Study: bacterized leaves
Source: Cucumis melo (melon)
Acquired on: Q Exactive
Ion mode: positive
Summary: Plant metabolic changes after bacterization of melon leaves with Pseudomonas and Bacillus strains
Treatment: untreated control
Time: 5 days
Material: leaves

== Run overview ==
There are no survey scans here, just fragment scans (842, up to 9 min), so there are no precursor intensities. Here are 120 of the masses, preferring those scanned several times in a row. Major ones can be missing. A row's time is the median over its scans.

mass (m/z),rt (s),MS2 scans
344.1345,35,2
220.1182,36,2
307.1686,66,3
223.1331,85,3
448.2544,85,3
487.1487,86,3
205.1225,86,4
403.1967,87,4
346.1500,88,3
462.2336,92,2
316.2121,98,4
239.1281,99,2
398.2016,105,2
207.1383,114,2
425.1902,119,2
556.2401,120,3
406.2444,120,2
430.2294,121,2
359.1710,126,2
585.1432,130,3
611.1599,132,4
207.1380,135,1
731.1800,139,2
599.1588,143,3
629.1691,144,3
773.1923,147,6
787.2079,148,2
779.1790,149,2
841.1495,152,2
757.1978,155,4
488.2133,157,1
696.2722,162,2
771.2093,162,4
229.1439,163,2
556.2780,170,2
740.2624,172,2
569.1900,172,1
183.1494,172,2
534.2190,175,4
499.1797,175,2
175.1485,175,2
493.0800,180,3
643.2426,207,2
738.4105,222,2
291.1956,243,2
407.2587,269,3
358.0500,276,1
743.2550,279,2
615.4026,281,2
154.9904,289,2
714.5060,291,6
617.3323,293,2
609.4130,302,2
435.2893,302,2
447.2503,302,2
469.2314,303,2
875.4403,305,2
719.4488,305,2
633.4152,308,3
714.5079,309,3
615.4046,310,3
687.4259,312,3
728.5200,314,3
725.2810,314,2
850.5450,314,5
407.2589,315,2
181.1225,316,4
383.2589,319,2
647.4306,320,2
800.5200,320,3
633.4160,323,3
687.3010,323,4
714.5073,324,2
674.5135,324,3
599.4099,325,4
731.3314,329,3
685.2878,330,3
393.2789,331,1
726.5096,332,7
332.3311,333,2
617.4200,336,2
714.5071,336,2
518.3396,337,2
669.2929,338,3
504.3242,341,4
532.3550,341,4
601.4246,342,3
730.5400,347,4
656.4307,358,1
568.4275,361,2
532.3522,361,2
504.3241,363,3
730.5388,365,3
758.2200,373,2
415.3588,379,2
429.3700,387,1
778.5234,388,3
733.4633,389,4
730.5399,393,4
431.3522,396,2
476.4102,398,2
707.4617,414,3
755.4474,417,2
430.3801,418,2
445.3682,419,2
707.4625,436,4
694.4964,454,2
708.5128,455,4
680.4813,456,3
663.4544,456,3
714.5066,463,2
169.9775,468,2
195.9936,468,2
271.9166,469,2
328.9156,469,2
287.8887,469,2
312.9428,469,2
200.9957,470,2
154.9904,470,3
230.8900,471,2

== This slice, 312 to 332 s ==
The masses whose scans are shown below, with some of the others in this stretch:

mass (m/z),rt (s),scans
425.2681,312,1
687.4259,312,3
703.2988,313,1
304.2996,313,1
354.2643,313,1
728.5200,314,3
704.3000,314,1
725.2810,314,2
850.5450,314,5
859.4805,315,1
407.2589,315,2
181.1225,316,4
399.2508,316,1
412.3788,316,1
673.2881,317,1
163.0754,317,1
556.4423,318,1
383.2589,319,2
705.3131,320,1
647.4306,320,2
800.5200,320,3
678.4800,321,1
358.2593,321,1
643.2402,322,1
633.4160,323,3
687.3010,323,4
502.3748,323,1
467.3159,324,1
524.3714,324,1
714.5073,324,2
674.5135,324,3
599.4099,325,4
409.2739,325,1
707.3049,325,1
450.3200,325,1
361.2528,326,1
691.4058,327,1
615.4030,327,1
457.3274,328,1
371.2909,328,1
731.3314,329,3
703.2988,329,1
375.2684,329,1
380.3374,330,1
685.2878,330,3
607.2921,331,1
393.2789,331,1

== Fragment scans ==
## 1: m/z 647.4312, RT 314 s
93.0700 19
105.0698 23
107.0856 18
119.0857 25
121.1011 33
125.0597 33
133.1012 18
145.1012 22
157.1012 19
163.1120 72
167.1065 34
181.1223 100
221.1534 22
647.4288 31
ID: Tentative formulas, best first: C41H59O6+, score 0.80. Top candidate: [M+H]+ of C41H58O6. If C41H59O6+: assigned ions: 221.1534 C14H21O2+, 181.1223 C11H17O2+, 167.1065 C10H15O2+, 163.1120 C11H15O+, 157.1012 C12H13+, 145.1012 C11H13+, 133.1012 C10H13+, 125.0597 C7H9O2+, 121.1011 C9H13+, 119.0857 C9H11+, 107.0856 C8H11+, 105.0698 C8H9+, 93.0700 C7H9+.

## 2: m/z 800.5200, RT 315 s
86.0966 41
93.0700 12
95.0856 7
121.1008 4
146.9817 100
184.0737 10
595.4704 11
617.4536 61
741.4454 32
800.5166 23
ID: C44H76NNaO8P+; most likely C44H76NO8P as [M+Na]+. No structure assigned. (p = 0.95).
Peak assignments:
m/z 86.0966 C5H12N+
m/z 93.0700 C7H9+
m/z 95.0856 C7H11+
m/z 121.1008 C9H13+
m/z 146.9817 C2H5NaO4P+
m/z 741.4454 C41H67NaO8P+ (C3H9N lost)
m/z 800.5166 C44H76NNaO8P+ precursor

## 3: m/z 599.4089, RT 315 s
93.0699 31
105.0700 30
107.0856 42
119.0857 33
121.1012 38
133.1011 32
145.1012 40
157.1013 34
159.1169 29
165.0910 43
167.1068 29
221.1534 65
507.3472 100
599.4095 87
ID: Composition C40H55O4+; not identified further. (p = 0.99).
Peak assignments:
m/z 93.0699 C7H9+
m/z 105.0700 C8H9+
m/z 107.0856 C8H11+
m/z 119.0857 C9H11+
m/z 121.1012 C9H13+
m/z 133.1011 C10H13+
m/z 145.1012 C11H13+
m/z 157.1013 C12H13+
m/z 159.1169 C12H15+
m/z 165.0910 C10H13O2+
m/z 167.1068 C10H15O2+
m/z 221.1534 C14H21O2+
m/z 507.3472 C33H47O4+ (C7H8 lost)
m/z 599.4095 C40H55O4+ precursor

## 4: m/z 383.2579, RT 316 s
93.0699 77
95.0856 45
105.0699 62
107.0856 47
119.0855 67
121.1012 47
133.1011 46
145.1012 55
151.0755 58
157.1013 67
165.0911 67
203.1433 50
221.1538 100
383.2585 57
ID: Composition C25H35O3+; not identified further. (p = 1.00).
Peak assignments:
m/z 93.0699 C7H9+
m/z 95.0856 C7H11+
m/z 105.0699 C8H9+
m/z 107.0856 C8H11+
m/z 119.0855 C9H11+
m/z 121.1012 C9H13+
m/z 133.1011 C10H13+
m/z 145.1012 C11H13+
m/z 151.0755 C9H11O2+
m/z 157.1013 C12H13+
m/z 165.0911 C10H13O2+
m/z 203.1433 C14H19O+
m/z 221.1538 C14H21O2+
m/z 383.2585 C25H35O3+ precursor

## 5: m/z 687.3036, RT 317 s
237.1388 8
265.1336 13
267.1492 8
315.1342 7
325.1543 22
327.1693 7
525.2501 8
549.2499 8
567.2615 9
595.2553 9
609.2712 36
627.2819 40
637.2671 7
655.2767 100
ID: C37H43N4O9+; most likely C37H42N4O9 as [M+H]+. No structure assigned. (p = 0.79).
Peak assignments:
m/z 237.1388 C16H17N2+
m/z 265.1336 C17H17N2O+
m/z 267.1492 C17H19N2O+
m/z 315.1342 C17H19N2O4+
m/z 325.1543 C19H21N2O3+
m/z 327.1693 C19H23N2O3+
m/z 525.2501 C31H33N4O4+
m/z 595.2553 C34H35N4O6+ (C3H8O3 lost)
m/z 609.2712 C35H37N4O6+ (C2H6O3 lost)
m/z 627.2819 C35H39N4O7+ (C2H4O2 lost)
m/z 637.2671 C36H37N4O7+
m/z 655.2767 C36H39N4O8+ (CH4O lost)

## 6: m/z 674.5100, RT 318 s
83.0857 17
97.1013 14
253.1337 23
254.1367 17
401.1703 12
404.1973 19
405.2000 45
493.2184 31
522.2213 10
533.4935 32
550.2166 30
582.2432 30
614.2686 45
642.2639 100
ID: Best ion formula, uncertain: C37H73NO7P+. A better scan would help confirm this. Some main peaks are unassigned, so the spectrum may be mixed.

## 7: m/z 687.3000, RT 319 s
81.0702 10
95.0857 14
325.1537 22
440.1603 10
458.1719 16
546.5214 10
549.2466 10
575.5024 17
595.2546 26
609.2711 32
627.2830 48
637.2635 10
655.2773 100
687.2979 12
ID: C37H43N4O9+; most likely C37H42N4O9 as [M+H]+. No structure assigned. A better scan would help confirm this. (p = 0.71).
Peak assignments:
m/z 81.0702 C6H9+
m/z 95.0857 C7H11+
m/z 325.1537 C19H21N2O3+
m/z 440.1603 C26H22N3O4+
m/z 458.1719 C26H24N3O5+
m/z 595.2546 C34H35N4O6+ (C3H8O3 lost)
m/z 609.2711 C35H37N4O6+ (C2H6O3 lost)
m/z 627.2830 C35H39N4O7+ (C2H4O2 lost)
m/z 637.2635 C36H37N4O7+
m/z 655.2773 C36H39N4O8+ (CH4O lost)
m/z 687.2979 C37H43N4O9+ precursor

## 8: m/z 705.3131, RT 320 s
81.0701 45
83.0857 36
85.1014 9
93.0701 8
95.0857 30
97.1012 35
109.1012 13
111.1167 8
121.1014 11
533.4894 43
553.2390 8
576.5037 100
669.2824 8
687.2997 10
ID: Best ion formula, uncertain: C37H45N4O10+. Another ion of the same compound would help confirm this. (p = 0.74).
Peak assignments:
m/z 81.0701 C6H9+
m/z 83.0857 C6H11+
m/z 85.1014 C6H13+
m/z 93.0701 C7H9+
m/z 95.0857 C7H11+
m/z 97.1012 C7H13+
m/z 109.1012 C8H13+
m/z 111.1167 C8H15+
m/z 121.1014 C9H13+

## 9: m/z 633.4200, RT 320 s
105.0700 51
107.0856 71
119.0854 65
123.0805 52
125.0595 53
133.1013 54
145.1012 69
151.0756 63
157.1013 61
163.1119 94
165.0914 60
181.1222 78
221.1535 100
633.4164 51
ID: Fragments with one fitting formula: 165.0914 C10H13O2+, 163.1119 C11H15O+, 157.1013 C12H13+, 145.1012 C11H13+, 133.1013 C10H13+, 125.0595 C7H9O2+, 123.0805 C8H11O+, 119.0854 C9H11+, 107.0856 C8H11+, 105.0700 C8H9+. Tentative formulas, best first: C33H61O11+, score 0.37.

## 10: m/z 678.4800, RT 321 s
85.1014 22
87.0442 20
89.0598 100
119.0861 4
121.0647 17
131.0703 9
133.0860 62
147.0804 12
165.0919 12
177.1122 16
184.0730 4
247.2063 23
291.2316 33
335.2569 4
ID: [M+NH4]+ of C35H64O11; a weak lead is CCCCCCCCCc1ccc(OCCOCCOCCOCCOCCOCCOCCOCCOCCOCCO)cc1 or something close to it. (p = 0.52). Class: Phenol ethers.
Structure candidates for C35H64O11 [M+NH4]+, most likely first:
CCCCCCCCCc1ccc(OCCOCCOCCOCCOCCOCCOCCOCCOCCOCCO)cc1 (0.18)
CCCCCCC(C)(C)c1ccc(OCCOCCOCCOCCOCCOCCOCCOCCOCCOCCO)cc1 (0.14)
CC(C)CC(C)CC(C)c1ccc(OCCOCCOCCOCCOCCOCCOCCOCCOCCOCCO)cc1 (0.06)
something else (0.62)
Peak assignments:
m/z 85.1014 C6H13+
m/z 87.0442 C4H7O2+
m/z 89.0598 C4H9O2+
m/z 119.0861 C9H11+
m/z 121.0647 C8H9O+
m/z 131.0703 C6H11O3+
m/z 133.0860 C6H13O3+
m/z 147.0804 C10H11O+
m/z 165.0919 C10H13O2+
m/z 177.1122 C8H17O4+
m/z 247.2063 C17H27O+
m/z 291.2316 C19H31O2+
m/z 335.2569 C21H35O3+

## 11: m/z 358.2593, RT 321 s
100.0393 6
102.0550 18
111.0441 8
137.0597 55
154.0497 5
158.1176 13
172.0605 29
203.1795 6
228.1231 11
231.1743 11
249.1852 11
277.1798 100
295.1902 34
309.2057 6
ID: Best ion formula, uncertain: C19H36NO5+. (p = 0.62).
Peak assignments:
m/z 111.0441 C6H7O2+
m/z 137.0597 C8H9O2+
m/z 154.0497 C7H8NO3+
m/z 158.1176 C8H16NO2+
m/z 172.0605 C7H10NO4+
m/z 228.1231 C11H18NO4+
m/z 231.1743 C16H23O+
m/z 249.1852 C16H25O2+
m/z 277.1798 C17H25O3+
m/z 295.1902 C17H27O4+
m/z 309.2057 C18H29O4+

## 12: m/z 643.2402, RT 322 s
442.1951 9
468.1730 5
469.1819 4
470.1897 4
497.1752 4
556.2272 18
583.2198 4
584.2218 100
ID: Best ion formula, uncertain: C34H35N4O9+. A better scan would help confirm this.

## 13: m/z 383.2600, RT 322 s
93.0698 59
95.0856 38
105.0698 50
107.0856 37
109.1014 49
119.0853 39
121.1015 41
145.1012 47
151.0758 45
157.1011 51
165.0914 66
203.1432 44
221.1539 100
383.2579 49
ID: C25H35O3+; most likely C25H34O3 as [M+H]+. No structure assigned. (p = 0.72).
Structure candidates for C25H34O3 [M+H]+, most likely first:
5,6-epoxy-3-hydroxy-5,6-dihydro-12'-apo-beta-caroten-12'-al, CC(C=O)=CC=CC=C(C)C=CC=C(C)C=CC12OC1(C)CC(O)CC2(C)C (0.25)
CC(C=O)=CC=CC=C(C)C=CC=C(C)C=C=C1C(C)(C)CC(O)CC1(C)O (0.04)
CC(C=CC=C(C)C=CC1=C(C)C(=O)C(O)CC1(C)C)=CC=CC=C(C)CO (in silico) (0.03)
something else (0.68)
Peak assignments:
m/z 93.0698 C7H9+
m/z 95.0856 C7H11+
m/z 105.0698 C8H9+
m/z 107.0856 C8H11+
m/z 109.1014 C8H13+
m/z 119.0853 C9H11+
m/z 121.1015 C9H13+
m/z 145.1012 C11H13+
m/z 151.0758 C9H11O2+
m/z 157.1011 C12H13+
m/z 165.0914 C10H13O2+
m/z 203.1432 C14H19O+
m/z 221.1539 C14H21O2+
m/z 383.2579 C25H35O3+ precursor

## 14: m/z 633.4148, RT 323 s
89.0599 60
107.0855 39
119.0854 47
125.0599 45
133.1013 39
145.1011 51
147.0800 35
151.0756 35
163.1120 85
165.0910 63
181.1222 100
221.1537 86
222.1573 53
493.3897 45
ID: Best ion formula, uncertain: C40H57O6+. (p = 0.64).
Peak assignments:
m/z 107.0855 C8H11+
m/z 119.0854 C9H11+
m/z 125.0599 C7H9O2+
m/z 133.1013 C10H13+
m/z 145.1011 C11H13+
m/z 147.0800 C10H11O+
m/z 151.0756 C9H11O2+
m/z 163.1120 C11H15O+
m/z 165.0910 C10H13O2+
m/z 181.1222 C11H17O2+
m/z 221.1537 C14H21O2+

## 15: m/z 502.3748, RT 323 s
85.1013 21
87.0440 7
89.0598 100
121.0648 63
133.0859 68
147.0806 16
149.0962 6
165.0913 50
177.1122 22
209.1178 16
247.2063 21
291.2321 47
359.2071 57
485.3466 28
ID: C27H52NO7+; most likely C27H48O7 as [M+NH4]+. No structure assigned. (p = 1.00). Class: Benzene and substituted derivatives.
Structure candidates for C27H48O7 [M+NH4]+, most likely first:
CCCCCCC(C)(C)c1ccc(OCCOCCOCCOCCOCCOCCO)cc1 (0.21)
CCCCCCCCCc1ccc(OCCOCCOCCOCCOCCOCCO)cc1 (0.14)
something else (0.65)
Peak assignments:
m/z 85.1013 C6H13+
m/z 87.0440 C4H7O2+
m/z 121.0648 C8H9O+
m/z 147.0806 C10H11O+
m/z 149.0962 C10H13O+
m/z 165.0913 C10H13O2+
m/z 209.1178 C12H17O3+
m/z 247.2063 C17H27O+
m/z 359.2071 C18H31O7+
m/z 485.3466 C27H49O7+ (NH3 lost)

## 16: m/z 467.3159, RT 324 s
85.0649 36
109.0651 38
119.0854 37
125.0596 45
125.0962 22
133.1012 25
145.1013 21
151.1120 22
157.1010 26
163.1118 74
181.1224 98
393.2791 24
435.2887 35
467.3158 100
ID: Composition C30H43O4+; not identified further. (p = 0.99).
Peak assignments:
m/z 85.0649 C5H9O+
m/z 109.0651 C7H9O+
m/z 119.0854 C9H11+
m/z 125.0596 C7H9O2+
m/z 125.0962 C8H13O+
m/z 133.1012 C10H13+
m/z 145.1013 C11H13+
m/z 151.1120 C10H15O+
m/z 157.1010 C12H13+
m/z 163.1118 C11H15O+
m/z 181.1224 C11H17O2+
m/z 393.2791 C27H37O2+ (C3H6O2 lost)
m/z 435.2887 C29H39O3+ (CH4O lost)
m/z 467.3158 C30H43O4+ precursor

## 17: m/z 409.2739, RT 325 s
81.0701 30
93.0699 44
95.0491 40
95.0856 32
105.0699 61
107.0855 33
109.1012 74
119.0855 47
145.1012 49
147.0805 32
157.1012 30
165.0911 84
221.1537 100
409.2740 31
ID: Composition C27H37O3+; not identified further. (p = 0.99).
Peak assignments:
m/z 81.0701 C6H9+
m/z 93.0699 C7H9+
m/z 95.0491 C6H7O+
m/z 95.0856 C7H11+
m/z 105.0699 C8H9+
m/z 107.0855 C8H11+
m/z 109.1012 C8H13+
m/z 119.0855 C9H11+
m/z 145.1012 C11H13+
m/z 147.0805 C10H11O+
m/z 157.1012 C12H13+
m/z 165.0911 C10H13O2+
m/z 221.1537 C14H21O2+
m/z 409.2740 C27H37O3+ precursor

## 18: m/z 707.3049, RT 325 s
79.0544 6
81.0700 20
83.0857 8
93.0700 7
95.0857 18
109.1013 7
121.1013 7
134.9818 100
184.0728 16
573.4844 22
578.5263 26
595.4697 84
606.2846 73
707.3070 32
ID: Fragments with one fitting formula: 121.1013 C9H13+, 109.1013 C8H13+, 95.0857 C7H11+, 93.0700 C7H9+, 83.0857 C6H11+, 81.0700 C6H9+, 79.0544 C6H7+.

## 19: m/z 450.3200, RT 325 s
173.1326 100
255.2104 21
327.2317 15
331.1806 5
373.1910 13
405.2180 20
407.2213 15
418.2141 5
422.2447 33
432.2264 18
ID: Best ion formula, uncertain: C26H44NO5+. A better scan would help confirm this. (p = 0.70).
Structure candidates for C26H40O5 [M+NH4]+, most likely first:
CC(C)c1ccc2c(c1)CCC1C(C)(C(=O)OCCOCCOCCO)CCCC21C (0.46)
something else (0.54)
Peak assignments:
m/z 173.1326 C13H17+
m/z 255.2104 C19H27+

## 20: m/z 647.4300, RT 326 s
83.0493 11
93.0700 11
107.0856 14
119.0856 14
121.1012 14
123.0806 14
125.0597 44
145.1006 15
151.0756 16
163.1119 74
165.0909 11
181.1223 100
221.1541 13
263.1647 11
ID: Fragments with one fitting formula: 163.1119 C11H15O+, 125.0597 C7H9O2+, 123.0806 C8H11O+, 121.1012 C9H13+, 119.0856 C9H11+, 107.0856 C8H11+, 93.0700 C7H9+, 83.0493 C5H7O+. Tentative formulas, best first: C41H59O6+, score 0.39.

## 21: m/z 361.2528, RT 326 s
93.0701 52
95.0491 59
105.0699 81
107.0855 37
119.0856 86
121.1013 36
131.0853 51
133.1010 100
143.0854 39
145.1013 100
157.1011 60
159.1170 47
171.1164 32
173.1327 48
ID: Tentative formulas, best first: C26H33O+, score 0.90. If C26H33O+: peaks explained: 173.1327 C13H17+, 171.1164 C13H15+, 159.1170 C12H15+, 157.1011 C12H13+, 145.1013 C11H13+, 143.0854 C11H11+, 133.1010 C10H13+, 131.0853 C10H11+, 121.1013 C9H13+, 119.0856 C9H11+, 107.0855 C8H11+, 105.0699 C8H9+, 95.0491 C6H7O+, 93.0701 C7H9+.

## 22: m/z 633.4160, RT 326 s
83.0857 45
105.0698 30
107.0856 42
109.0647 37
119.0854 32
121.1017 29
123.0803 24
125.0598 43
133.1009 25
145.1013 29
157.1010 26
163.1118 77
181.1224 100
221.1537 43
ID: C40H57O6+; most likely C40H56O6 as [M+H]+. No structure assigned. (p = 0.74).
Peak assignments:
m/z 83.0857 C6H11+
m/z 105.0698 C8H9+
m/z 107.0856 C8H11+
m/z 109.0647 C7H9O+
m/z 119.0854 C9H11+
m/z 121.1017 C9H13+
m/z 123.0803 C8H11O+
m/z 125.0598 C7H9O2+
m/z 133.1009 C10H13+
m/z 145.1013 C11H13+
m/z 157.1010 C12H13+
m/z 163.1118 C11H15O+
m/z 181.1224 C11H17O2+
m/z 221.1537 C14H21O2+

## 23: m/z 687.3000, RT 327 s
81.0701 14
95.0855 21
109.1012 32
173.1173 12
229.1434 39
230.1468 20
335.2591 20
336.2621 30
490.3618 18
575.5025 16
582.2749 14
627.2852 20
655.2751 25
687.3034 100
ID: Best ion formula, uncertain: C37H43N4O9+. A better scan would help confirm this. (p = 0.73).
Peak assignments:
m/z 81.0701 C6H9+
m/z 95.0855 C7H11+
m/z 109.1012 C8H13+
m/z 173.1173 C9H17O3+
m/z 229.1434 C12H21O4+
m/z 335.2591 C21H35O3+
m/z 582.2749 C35H38N2O6+•
m/z 655.2751 C36H39N4O8+ (CH4O lost)
m/z 687.3034 C37H43N4O9+ precursor

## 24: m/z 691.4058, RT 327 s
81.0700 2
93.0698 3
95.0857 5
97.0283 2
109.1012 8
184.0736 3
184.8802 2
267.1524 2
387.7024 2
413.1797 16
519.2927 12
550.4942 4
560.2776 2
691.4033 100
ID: Best ion formula, uncertain: C36H60NaO11+. (p = 0.70).
Peak assignments:
m/z 81.0700 C6H9+
m/z 93.0698 C7H9+
m/z 95.0857 C7H11+
m/z 97.0283 C5H5O2+
m/z 109.1012 C8H13+
m/z 519.2927 C27H44NaO8+
m/z 691.4033 C36H60NaO11+ precursor

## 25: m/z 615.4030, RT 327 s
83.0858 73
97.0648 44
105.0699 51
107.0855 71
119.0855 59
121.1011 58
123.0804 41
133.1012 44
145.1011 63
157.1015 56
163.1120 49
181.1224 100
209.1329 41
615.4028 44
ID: Elutes with scan 22, and together they fit one molecule, C40H56O6, as [M+H]+ there and [M+H-H2O]+ here. The ion is then C40H55O5+.
Peak assignments:
m/z 83.0858 C6H11+
m/z 97.0648 C6H9O+
m/z 105.0699 C8H9+
m/z 107.0855 C8H11+
m/z 119.0855 C9H11+
m/z 121.1011 C9H13+
m/z 123.0804 C8H11O+
m/z 133.1012 C10H13+
m/z 145.1011 C11H13+
m/z 157.1015 C12H13+
m/z 163.1120 C11H15O+
m/z 181.1224 C11H17O2+
m/z 209.1329 C16H17+
m/z 615.4028 C40H55O5+ precursor

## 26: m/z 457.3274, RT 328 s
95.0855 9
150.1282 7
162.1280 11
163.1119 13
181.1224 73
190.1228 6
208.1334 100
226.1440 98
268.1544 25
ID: Best ion formula, uncertain: C24H45N2O6+. (p = 0.62).
Peak assignments:
m/z 95.0855 C7H11+
m/z 150.1282 C10H16N+
m/z 162.1280 C11H16N+
m/z 163.1119 C11H15O+
m/z 181.1224 C11H17O2+
m/z 190.1228 C12H16NO+
m/z 208.1334 C12H18NO2+
m/z 226.1440 C12H20NO3+
m/z 268.1544 C14H22NO4+

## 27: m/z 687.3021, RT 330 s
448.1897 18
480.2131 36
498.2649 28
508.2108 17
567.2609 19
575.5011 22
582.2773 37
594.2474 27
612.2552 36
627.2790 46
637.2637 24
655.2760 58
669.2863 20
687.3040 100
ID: Best ion formula, uncertain: C37H43N4O9+. (p = 0.56).
Peak assignments:
m/z 480.2131 C26H30N3O6+
m/z 498.2649 C32H36NO4+
m/z 637.2637 C36H37N4O7+
m/z 655.2760 C36H39N4O8+ (CH4O lost)
m/z 687.3040 C37H43N4O9+ precursor

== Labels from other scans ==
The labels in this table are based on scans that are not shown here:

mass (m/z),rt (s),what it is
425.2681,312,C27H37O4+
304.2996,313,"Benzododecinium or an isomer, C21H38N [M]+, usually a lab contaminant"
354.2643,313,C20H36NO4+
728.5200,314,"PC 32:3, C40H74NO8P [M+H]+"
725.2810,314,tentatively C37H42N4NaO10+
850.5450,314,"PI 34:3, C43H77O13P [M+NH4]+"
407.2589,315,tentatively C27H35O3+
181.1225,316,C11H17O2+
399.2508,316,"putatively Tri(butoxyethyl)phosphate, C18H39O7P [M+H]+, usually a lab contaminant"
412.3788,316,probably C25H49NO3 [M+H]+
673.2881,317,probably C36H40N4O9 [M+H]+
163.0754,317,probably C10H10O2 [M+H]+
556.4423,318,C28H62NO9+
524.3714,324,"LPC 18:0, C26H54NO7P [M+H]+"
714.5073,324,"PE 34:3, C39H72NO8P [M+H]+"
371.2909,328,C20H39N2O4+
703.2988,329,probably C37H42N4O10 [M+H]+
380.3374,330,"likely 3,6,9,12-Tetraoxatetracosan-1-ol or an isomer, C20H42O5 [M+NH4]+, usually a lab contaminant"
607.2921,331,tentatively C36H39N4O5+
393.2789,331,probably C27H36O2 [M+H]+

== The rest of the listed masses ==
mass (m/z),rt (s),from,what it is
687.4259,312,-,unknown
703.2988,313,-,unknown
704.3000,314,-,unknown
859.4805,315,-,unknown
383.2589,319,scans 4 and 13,probably C25H34O3 [M+H]+
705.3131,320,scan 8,tentatively C37H45N4O10+
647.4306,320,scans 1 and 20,unknown
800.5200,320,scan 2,probably C44H76NO8P [M+Na]+
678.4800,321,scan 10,"tentatively CCCCCCCCCc1ccc(OCCOCCOCCOCCOCCOCCOCCOCCOCCOCCO)cc1 or an isomer, C35H64O11 [M+NH4]+, usually a lab contaminant"
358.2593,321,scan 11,tentatively C19H36NO5+
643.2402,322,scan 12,tentatively C34H35N4O9+
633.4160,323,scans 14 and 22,probably C40H56O6 [M+H]+
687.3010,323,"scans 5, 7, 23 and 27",probably C37H42N4O9 [M+H]+
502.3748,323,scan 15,probably C27H48O7 [M+NH4]+
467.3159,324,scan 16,C30H43O4+
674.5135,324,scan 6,tentatively C37H73NO7P+ (the spectrum may be mixed)
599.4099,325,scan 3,C40H55O4+
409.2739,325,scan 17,C27H37O3+
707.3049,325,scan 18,unknown
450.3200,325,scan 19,tentatively C26H44NO5+
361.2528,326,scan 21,unknown
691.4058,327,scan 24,tentatively C36H60NaO11+
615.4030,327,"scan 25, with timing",probably [M+H-H2O]+ of the molecule that gives 633.4160 (C40H56O6)
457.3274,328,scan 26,tentatively C24H45N2O6+
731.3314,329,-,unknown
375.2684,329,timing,probably [M+H-H2O]+ of the molecule that gives 393.2789 (C27H36O2)
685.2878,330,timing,probably [M+H-H2O]+ of the molecule that gives 703.2988 (C37H42N4O10)

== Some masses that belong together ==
- At 323 s, 2 masses probably come from one molecule, C40H56O6: 633.4160 [M+H]+ and 615.4030 [M+H-H2O]+.
- At 329 s, 2 masses probably come from one molecule, C37H42N4O10: 703.2988 [M+H]+ and 685.2878 [M+H-H2O]+.
- At 331 s, 2 masses probably come from one molecule, C27H36O2: 393.2789 [M+H]+ and 375.2684 [M+H-H2O]+.